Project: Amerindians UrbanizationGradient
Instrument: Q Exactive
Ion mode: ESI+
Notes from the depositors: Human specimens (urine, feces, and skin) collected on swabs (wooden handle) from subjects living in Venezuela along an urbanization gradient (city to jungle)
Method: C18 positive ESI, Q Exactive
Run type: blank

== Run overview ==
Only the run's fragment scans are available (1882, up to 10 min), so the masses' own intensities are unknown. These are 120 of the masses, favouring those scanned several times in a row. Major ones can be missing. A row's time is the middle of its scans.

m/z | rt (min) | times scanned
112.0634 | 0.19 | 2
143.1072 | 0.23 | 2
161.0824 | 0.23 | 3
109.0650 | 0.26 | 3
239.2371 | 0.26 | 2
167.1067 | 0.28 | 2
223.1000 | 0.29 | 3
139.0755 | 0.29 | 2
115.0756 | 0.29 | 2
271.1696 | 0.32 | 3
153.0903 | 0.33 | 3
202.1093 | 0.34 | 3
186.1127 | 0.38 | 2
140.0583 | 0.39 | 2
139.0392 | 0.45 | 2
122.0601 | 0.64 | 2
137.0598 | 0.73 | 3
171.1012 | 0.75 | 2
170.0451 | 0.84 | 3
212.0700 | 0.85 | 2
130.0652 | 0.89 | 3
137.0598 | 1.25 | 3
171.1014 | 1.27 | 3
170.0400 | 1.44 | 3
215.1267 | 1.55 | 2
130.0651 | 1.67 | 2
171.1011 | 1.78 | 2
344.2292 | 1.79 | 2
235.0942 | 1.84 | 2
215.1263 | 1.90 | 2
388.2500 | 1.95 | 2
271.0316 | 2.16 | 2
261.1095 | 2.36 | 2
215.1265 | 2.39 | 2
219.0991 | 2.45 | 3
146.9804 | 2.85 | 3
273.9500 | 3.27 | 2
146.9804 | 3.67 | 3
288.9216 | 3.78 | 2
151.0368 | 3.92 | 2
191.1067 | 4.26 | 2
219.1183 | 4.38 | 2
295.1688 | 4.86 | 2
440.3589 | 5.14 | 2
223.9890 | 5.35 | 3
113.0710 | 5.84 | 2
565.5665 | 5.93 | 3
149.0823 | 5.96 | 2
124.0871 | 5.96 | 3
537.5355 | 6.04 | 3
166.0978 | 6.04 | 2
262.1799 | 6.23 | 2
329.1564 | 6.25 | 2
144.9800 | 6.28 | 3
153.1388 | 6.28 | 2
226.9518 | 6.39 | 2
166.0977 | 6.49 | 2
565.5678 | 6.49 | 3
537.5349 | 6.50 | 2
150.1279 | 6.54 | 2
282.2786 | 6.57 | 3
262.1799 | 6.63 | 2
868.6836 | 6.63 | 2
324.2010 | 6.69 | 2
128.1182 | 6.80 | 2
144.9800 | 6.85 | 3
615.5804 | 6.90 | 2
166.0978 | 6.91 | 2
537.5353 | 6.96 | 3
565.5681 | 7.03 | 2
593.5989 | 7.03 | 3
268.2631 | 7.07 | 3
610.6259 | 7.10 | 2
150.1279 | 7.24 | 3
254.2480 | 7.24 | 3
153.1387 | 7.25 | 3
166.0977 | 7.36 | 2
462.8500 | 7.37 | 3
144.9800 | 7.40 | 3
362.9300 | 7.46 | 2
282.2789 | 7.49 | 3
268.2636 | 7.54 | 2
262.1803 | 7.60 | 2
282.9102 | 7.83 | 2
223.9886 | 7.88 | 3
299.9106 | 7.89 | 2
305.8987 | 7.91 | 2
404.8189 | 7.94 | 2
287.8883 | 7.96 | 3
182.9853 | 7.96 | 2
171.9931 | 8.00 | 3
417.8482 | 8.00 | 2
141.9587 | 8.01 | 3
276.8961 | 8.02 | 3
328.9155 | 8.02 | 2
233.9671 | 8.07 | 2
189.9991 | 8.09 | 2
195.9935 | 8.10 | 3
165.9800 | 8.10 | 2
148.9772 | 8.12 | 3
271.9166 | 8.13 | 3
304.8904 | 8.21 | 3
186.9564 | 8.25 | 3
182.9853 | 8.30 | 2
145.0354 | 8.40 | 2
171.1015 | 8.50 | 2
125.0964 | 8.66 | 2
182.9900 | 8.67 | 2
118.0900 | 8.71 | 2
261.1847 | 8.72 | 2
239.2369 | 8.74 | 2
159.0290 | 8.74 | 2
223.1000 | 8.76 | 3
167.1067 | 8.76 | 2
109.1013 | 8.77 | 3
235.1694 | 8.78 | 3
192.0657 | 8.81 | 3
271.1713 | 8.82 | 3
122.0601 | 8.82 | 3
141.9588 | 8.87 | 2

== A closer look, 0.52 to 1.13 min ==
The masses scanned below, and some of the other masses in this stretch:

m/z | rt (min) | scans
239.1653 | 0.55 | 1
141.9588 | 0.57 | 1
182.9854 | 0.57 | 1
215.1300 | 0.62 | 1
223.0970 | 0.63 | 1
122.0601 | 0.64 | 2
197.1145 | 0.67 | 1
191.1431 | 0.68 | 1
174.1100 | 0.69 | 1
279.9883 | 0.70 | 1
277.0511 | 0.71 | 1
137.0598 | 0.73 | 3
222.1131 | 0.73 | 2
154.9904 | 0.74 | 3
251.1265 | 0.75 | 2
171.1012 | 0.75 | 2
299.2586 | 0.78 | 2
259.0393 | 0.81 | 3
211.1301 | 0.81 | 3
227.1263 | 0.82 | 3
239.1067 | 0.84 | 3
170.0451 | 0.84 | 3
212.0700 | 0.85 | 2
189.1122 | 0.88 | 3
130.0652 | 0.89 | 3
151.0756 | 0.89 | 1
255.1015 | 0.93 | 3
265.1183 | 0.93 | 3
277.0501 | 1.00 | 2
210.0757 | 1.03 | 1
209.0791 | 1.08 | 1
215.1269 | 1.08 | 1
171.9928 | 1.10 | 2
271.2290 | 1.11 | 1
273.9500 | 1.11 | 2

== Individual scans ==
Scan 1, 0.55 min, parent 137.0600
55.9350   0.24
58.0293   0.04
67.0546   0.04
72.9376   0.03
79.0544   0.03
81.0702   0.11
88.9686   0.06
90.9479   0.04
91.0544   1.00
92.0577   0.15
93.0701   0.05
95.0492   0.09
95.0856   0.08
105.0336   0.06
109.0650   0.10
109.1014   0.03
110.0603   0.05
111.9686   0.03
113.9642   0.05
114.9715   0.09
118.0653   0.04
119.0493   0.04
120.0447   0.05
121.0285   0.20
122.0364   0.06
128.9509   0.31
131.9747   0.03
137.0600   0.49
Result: Ion C8H9O2+, likely [M+H]+ of C8H8O2; structure open.
Peak formulas, by exact mass: 67.0546: C5H7+; 81.0702: C6H9+; 91.0544: C7H7+; 93.0701: C7H9+; 95.0492: C6H7O+; 105.0336: C7H5O+; 109.0650: C7H9O+; 121.0285: C7H5O2+; 137.0600: C8H9O2+ (precursor)

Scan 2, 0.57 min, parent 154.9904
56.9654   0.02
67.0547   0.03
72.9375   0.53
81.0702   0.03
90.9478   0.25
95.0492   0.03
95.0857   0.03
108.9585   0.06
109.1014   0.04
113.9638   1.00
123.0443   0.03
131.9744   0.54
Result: Likely inorganic or metal-containing ion.

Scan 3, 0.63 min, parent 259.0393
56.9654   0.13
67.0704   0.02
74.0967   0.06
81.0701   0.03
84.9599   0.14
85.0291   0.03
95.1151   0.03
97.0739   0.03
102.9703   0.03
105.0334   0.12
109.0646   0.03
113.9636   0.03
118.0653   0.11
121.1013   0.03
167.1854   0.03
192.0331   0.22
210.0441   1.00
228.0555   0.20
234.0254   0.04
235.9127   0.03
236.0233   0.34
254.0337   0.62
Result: Likely metal adduct ion.

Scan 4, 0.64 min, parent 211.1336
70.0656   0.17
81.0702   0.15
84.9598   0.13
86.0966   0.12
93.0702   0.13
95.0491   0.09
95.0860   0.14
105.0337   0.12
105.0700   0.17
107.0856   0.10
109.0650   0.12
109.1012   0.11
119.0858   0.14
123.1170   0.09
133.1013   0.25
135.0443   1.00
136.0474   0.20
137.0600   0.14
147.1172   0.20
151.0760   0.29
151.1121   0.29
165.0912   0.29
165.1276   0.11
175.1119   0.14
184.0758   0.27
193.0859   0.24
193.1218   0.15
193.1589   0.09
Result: Precursor loses 2 H2O to 175.1119, C2H6O to 165.0912, C2H4O2 to 151.1121, CH2O2 + H2O to 147.1172. Low-mass fragments fit 165.1276 C11H17O+, 151.1121 C10H15O+, 151.0760 C9H11O2+, 147.1172 C11H15+, 133.1013 C10H13+, 123.1170 C9H15+, 119.0858 C9H11+, 109.1012 C8H13+, 109.0650 C7H9O+, 107.0856 C8H11+, 105.0700 C8H9+, 95.0860 C7H11+, 95.0491 C6H7O+, 93.0702 C7H9+, 86.0966 C5H12N+, 81.0702 C6H9+.

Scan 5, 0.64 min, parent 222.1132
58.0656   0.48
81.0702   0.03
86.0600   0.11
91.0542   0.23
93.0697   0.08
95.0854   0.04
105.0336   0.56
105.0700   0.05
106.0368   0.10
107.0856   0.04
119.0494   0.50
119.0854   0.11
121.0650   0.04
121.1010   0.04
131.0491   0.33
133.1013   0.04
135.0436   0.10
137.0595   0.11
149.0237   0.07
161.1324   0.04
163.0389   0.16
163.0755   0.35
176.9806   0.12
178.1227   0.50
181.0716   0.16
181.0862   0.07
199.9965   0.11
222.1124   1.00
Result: Ion C12H16NO3+, likely [M]+ of C12H16NO3; structure open.
Peak formulas, by exact mass: 58.0656: C3H8N+; 81.0702: C6H9+; 86.0600: C4H8NO+; 91.0542: C7H7+; 93.0697: C7H9+; 95.0854: C7H11+; 105.0336: C7H5O+; 105.0700: C8H9+; 107.0856: C8H11+; 119.0494: C8H7O+; 119.0854: C9H11+; 121.0650: C8H9O+; 121.1010: C9H13+; 131.0491: C9H7O+; 133.1013: C10H13+; 135.0436: C8H7O2+; 137.0595: C8H9O2+; 149.0237: C8H5O3+; 163.0389: C9H7O3+; 163.0755: C10H11O2+; 178.1227: C11H16NO+; 181.0862: C10H13O3+; 222.1124: C12H16NO3+ (precursor)
Possible structures for C12H16NO3 [M]+ (probability): C[N+](C)(C)C(C(=O)O)C(=O)c1ccccc1 (in silico), p=17%; other, p=83%

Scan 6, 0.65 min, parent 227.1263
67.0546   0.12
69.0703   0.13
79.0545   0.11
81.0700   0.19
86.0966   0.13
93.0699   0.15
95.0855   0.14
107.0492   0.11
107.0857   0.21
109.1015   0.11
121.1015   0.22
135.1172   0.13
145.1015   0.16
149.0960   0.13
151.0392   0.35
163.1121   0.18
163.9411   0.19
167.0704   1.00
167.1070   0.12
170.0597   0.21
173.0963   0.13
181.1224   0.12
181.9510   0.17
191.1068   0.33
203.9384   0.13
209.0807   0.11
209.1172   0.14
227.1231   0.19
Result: Low-mass fragments fit 163.1121 C11H15O+, 135.1172 C10H15+, 121.1015 C9H13+, 109.1015 C8H13+, 107.0857 C8H11+, 107.0492 C7H7O+, 95.0855 C7H11+, 93.0699 C7H9+, 86.0966 C5H12N+, 81.0700 C6H9+, 79.0545 C6H7+, 69.0703 C5H9+, 67.0546 C5H7+.

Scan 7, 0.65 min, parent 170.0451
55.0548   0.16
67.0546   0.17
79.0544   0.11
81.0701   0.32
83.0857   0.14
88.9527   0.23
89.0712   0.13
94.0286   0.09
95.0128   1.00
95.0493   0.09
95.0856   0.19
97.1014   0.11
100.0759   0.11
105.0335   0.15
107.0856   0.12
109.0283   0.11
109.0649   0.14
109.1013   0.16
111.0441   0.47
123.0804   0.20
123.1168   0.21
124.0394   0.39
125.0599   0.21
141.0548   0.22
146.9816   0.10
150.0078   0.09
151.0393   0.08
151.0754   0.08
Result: Likely N-(2-furoyl)glycine, O=C(O)CNC(=O)c1ccco1 or a close isomer (C7H7NO4, [M+H]+).

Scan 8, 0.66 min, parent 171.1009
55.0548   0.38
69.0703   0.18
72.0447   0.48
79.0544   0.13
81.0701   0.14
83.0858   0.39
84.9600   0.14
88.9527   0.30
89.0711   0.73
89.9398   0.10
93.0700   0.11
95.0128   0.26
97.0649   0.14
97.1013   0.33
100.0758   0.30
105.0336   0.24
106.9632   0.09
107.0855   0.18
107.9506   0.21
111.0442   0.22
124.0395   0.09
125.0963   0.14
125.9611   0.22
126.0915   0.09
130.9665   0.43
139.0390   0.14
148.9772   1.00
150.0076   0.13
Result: Composition C9H15O3+; not identified further. Much of the strong signal is not assigned to this ion.

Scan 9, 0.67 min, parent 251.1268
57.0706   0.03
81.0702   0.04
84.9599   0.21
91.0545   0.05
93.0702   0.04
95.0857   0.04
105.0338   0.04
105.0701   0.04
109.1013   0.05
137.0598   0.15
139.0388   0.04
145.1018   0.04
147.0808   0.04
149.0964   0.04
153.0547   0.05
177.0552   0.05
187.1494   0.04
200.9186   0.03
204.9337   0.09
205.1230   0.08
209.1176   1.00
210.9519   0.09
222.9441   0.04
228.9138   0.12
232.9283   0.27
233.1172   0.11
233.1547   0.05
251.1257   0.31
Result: Ion formula probably C14H19O4+. A better scan would help confirm this.
Peak formulas, by exact mass: 91.0545: C7H7+; 95.0857: C7H11+; 105.0338: C7H5O+; 109.1013: C8H13+; 137.0598: C8H9O2+; 153.0547: C8H9O3+; 177.0552: C10H9O3+; 205.1230: C13H17O2+; 209.1176: C12H17O3+; 233.1172: C14H17O3+; 251.1257: C14H19O4+ (precursor)

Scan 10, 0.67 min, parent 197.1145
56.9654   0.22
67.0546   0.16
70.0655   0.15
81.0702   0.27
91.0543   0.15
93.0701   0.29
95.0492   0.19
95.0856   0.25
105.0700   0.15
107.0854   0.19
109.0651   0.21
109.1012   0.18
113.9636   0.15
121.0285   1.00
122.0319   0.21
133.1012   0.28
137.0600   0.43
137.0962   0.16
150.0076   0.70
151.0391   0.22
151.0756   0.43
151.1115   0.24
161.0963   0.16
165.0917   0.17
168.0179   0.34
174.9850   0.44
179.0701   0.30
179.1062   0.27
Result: No confident match or formula.

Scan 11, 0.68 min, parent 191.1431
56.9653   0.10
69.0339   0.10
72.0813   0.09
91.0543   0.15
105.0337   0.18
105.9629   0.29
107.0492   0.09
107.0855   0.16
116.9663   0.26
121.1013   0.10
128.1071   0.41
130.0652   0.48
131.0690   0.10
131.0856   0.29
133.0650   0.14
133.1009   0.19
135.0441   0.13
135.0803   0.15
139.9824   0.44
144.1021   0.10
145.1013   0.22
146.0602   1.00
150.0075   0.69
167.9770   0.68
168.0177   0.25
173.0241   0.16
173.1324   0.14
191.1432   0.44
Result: Ion formula probably C13H19O+. Much of the strong signal is not assigned to this ion.

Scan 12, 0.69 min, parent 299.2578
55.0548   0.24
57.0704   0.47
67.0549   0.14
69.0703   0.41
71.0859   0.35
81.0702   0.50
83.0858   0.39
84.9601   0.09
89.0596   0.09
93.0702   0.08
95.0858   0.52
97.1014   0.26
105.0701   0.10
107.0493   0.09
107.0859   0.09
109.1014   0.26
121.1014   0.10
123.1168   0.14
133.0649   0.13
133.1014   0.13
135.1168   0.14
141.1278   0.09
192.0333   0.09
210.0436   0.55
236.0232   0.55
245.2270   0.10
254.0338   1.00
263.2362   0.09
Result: Ion C18H35O3+, likely [M+H]+ of C18H34O3; structure open.
Peak formulas, by exact mass: 55.0548: C4H7+; 57.0704: C4H9+; 67.0549: C5H7+; 69.0703: C5H9+; 71.0859: C5H11+; 81.0702: C6H9+; 83.0858: C6H11+; 93.0702: C7H9+; 95.0858: C7H11+; 97.1014: C7H13+; 105.0701: C8H9+; 107.0493: C7H7O+; 107.0859: C8H11+; 109.1014: C8H13+; 121.1014: C9H13+; 123.1168: C9H15+; 133.1014: C10H13+; 135.1168: C10H15+; 141.1278: C9H17O+; 245.2270: C18H29+; 263.2362: C18H31O+
Possible structures for C18H34O3 [M+H]+ (probability): FA 18:1+1O, CCCCCCCCC1OC1CCCCCCCC(=O)O, p=10%; 10-Oxooctadecanoic acid, CCCCCCCCC(=O)CCCCCCCCC(=O)O, p=4%; other, p=86%

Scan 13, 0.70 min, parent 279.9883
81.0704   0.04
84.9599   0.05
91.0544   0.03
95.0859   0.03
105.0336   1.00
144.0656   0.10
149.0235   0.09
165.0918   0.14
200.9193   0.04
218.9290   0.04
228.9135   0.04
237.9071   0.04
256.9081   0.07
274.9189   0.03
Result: No confident match or formula.

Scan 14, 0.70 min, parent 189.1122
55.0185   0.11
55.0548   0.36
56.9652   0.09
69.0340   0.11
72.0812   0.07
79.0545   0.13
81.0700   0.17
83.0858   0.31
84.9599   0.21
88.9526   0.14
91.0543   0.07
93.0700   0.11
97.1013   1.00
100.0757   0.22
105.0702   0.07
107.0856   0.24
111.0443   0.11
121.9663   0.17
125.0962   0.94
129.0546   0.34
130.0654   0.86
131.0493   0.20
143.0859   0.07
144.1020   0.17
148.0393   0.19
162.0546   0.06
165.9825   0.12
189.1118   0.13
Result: Ion C9H17O4+, likely [M+H]+ of C9H16O4; structure open.
Peak formulas, by exact mass: 55.0185: C3H3O+; 55.0548: C4H7+; 69.0340: C4H5O+; 79.0545: C6H7+; 81.0700: C6H9+; 83.0858: C6H11+; 91.0543: C7H7+; 93.0700: C7H9+; 97.1013: C7H13+; 105.0702: C8H9+; 107.0856: C8H11+; 111.0443: C6H7O2+; 125.0962: C8H13O+; 129.0546: C6H9O3+; 189.1118: C9H17O4+ (precursor)

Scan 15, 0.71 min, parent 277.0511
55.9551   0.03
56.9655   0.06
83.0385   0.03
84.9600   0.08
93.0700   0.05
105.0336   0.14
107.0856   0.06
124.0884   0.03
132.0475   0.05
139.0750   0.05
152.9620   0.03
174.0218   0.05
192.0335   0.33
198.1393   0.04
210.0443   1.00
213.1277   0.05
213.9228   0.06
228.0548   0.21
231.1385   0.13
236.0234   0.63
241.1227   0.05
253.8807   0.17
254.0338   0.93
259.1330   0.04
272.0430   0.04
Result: Low-mass fragments fit 107.0856 C8H11+, 93.0700 C7H9+.

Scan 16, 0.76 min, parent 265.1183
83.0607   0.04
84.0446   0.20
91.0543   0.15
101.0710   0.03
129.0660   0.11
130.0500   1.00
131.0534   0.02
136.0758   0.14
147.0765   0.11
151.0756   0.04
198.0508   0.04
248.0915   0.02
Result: Putatively Phenylacetylglutamine (C13H16N2O4, [M+H]+): NC(=O)CCC(NC(=O)Cc1ccccc1)C(=O)O.
Peak formulas, by exact mass: 83.0607: C4H7N2+; 84.0446: C4H6NO+; 91.0543: C7H7+ benzyl/tropylium; 101.0710: C4H9N2O+; 129.0660: C5H9N2O2+; 130.0500: C5H8NO3+; 136.0758: C8H10NO+; 147.0765: C5H11N2O3+; 248.0915: C13H14NO4+

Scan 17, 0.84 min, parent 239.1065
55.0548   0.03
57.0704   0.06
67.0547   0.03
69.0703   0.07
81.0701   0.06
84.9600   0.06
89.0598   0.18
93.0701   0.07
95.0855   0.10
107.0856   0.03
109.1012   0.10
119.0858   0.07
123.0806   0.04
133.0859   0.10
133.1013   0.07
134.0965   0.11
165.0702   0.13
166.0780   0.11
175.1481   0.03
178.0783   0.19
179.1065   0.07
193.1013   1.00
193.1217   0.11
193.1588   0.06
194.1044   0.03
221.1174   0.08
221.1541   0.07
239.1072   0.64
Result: Composition C16H15O2+; not identified further.
Peak formulas, by exact mass: 57.0704: C4H9+; 69.0703: C5H9+; 81.0701: C6H9+; 93.0701: C7H9+; 119.0858: C9H11+; 165.0702: C13H9+; 166.0780: C13H10+•; 178.0783: C14H10+•; 193.1013: C15H13+; 239.1072: C16H15O2+ (precursor)

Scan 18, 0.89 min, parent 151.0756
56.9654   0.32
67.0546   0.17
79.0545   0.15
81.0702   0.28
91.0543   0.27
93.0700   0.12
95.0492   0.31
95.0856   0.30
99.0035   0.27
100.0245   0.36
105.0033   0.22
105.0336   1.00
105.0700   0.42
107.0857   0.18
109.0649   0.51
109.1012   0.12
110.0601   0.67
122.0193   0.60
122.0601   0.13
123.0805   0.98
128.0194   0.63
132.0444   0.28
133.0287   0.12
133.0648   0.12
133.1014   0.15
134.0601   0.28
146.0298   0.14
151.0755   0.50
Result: Composition C9H11O2+; not identified further. Possibly formed in the source.
Peak formulas, by exact mass: 67.0546: C5H7+; 79.0545: C6H7+; 81.0702: C6H9+; 91.0543: C7H7+; 93.0700: C7H9+; 95.0492: C6H7O+; 95.0856: C7H11+; 105.0336: C7H5O+; 105.0700: C8H9+; 107.0857: C8H11+; 109.0649: C7H9O+; 123.0805: C8H11O+; 133.0648: C9H9O+; 151.0755: C9H11O2+ (precursor)

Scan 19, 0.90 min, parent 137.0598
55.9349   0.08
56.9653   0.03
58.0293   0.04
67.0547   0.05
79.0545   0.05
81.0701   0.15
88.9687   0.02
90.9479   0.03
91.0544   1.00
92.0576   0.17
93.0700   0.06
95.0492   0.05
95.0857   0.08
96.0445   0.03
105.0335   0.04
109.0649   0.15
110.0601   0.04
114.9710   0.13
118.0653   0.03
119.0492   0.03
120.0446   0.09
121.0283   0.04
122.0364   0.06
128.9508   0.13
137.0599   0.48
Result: Ion C8H9O2+, likely [M+H]+ of C8H8O2; structure open.
Peak formulas, by exact mass: 67.0547: C5H7+; 79.0545: C6H7+; 81.0701: C6H9+; 91.0544: C7H7+; 93.0700: C7H9+; 95.0492: C6H7O+; 109.0649: C7H9O+; 121.0283: C7H5O2+; 137.0599: C8H9O2+ (precursor)
Possible structures for C8H8O2 [M+H]+ (probability): 4-ethylcyclohexa-3,5-diene-1,2-dione, CCC1=CC(=O)C(=O)C=C1, p=5%; 3-ethylcyclohexa-3,5-diene-1,2-dione, CCC1=CC=CC(=O)C1=O, p=5%; 2,6-Dimethylbenzoquinone, CC1=CC(=O)C=C(C)C1=O, p=4%; other, p=86%

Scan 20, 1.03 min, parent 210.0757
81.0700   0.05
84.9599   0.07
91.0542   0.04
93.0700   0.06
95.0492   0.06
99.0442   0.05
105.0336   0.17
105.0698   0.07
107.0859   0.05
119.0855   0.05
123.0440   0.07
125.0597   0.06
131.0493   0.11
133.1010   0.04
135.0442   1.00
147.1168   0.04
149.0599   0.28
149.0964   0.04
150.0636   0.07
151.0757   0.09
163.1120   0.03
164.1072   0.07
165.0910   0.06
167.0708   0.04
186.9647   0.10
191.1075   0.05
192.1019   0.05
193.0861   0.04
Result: Composition C10H12NO4+; not identified further.
Peak formulas, by exact mass: 81.0700: C6H9+; 93.0700: C7H9+; 95.0492: C6H7O+; 99.0442: C5H7O2+; 105.0336: C7H5O+; 105.0698: C8H9+; 107.0859: C8H11+; 119.0855: C9H11+; 123.0440: C7H7O2+; 125.0597: C7H9O2+; 131.0493: C9H7O+; 135.0442: C8H7O2+; 149.0599: C9H9O2+; 151.0757: C9H11O2+; 167.0708: C9H11O3+

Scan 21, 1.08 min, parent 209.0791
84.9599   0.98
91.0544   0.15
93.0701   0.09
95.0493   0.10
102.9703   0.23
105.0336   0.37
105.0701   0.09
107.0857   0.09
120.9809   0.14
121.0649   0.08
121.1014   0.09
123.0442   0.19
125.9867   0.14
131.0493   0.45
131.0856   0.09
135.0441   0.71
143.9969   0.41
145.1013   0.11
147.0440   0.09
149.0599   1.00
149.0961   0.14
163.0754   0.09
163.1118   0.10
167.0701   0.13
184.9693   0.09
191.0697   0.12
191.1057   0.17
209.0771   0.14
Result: Composition C9H14NaO4+; not identified further. Another ion of the same compound would help confirm this.
Peak formulas, by exact mass: 91.0544: C7H7+; 93.0701: C7H9+; 95.0493: C6H7O+; 105.0336: C7H5O+; 105.0701: C8H9+; 107.0857: C8H11+; 121.0649: C8H9O+; 123.0442: C7H7O2+; 131.0493: C9H7O+; 135.0441: C8H7O2+; 149.0599: C9H9O2+; 167.0701: C9H11O3+; 209.0771: C9H14NaO4+ (precursor)

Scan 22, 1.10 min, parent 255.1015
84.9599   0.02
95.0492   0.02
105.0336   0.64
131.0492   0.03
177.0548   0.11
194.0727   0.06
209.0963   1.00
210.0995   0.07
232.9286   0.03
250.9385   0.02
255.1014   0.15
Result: Putatively Ketoprofen (C16H14O3, [M+H]+): c1cccc(C(=O)c2cccc(C(C)C(=O)O)c2)c1.
Peak formulas, by exact mass: 105.0336: C7H5O+ benzoyl; 131.0492: C9H7O+; 177.0548: C10H9O3+; 209.0963: C15H13O+; 255.1014: C16H15O3+ (precursor)

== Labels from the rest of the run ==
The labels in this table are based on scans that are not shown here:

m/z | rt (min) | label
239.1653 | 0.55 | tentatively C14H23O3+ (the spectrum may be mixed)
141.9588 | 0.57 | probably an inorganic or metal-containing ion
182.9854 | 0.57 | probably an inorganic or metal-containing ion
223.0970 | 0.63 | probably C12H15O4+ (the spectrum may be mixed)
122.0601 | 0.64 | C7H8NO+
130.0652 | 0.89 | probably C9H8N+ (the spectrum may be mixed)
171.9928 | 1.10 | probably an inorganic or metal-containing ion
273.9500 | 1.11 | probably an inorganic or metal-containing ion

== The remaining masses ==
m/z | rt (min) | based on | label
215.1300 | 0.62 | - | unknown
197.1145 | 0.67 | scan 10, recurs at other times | unknown (perhaps background, or a peak's tail)
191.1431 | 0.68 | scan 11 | tentatively C13H19O+ (the spectrum may be mixed)
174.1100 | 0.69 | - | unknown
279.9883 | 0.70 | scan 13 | unknown
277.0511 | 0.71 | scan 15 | unknown
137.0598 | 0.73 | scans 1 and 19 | probably C8H8O2 [M+H]+
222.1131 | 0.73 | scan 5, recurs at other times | probably C12H16NO3 [M]+ (perhaps background, or a peak's tail)
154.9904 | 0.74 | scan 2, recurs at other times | probably an inorganic or metal-containing ion (perhaps background, or a peak's tail)
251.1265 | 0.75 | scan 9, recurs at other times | tentatively C14H19O4+ (perhaps background, or a peak's tail)
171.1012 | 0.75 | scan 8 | probably C9H15O3+ (the spectrum may be mixed)
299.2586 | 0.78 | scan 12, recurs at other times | probably C18H34O3 [M+H]+ (perhaps background, or a peak's tail)
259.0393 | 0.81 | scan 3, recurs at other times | probably a metal adduct ion (perhaps background, or a peak's tail)
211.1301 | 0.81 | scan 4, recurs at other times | unknown (perhaps background, or a peak's tail)
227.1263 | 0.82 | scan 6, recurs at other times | unknown (perhaps background, or a peak's tail)
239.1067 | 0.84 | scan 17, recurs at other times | C16H15O2+ (perhaps background, or a peak's tail)
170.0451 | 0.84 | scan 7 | likely N-(2-furoyl)glycine or an isomer, C7H7NO4 [M+H]+
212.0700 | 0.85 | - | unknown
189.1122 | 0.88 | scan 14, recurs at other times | probably C9H16O4 [M+H]+ (perhaps background, or a peak's tail)
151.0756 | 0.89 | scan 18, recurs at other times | C9H11O2+ (perhaps background, or a peak's tail)
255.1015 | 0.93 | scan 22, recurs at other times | putatively Ketoprofen, C16H14O3 [M+H]+ (perhaps background, or a peak's tail)
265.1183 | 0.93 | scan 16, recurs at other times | putatively Phenylacetylglutamine, C13H16N2O4 [M+H]+ (perhaps background, or a peak's tail)
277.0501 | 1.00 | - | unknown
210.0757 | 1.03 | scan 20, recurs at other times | C10H12NO4+ (perhaps background, or a peak's tail)
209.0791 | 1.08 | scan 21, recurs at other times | probably C9H14NaO4+ (perhaps background, or a peak's tail)
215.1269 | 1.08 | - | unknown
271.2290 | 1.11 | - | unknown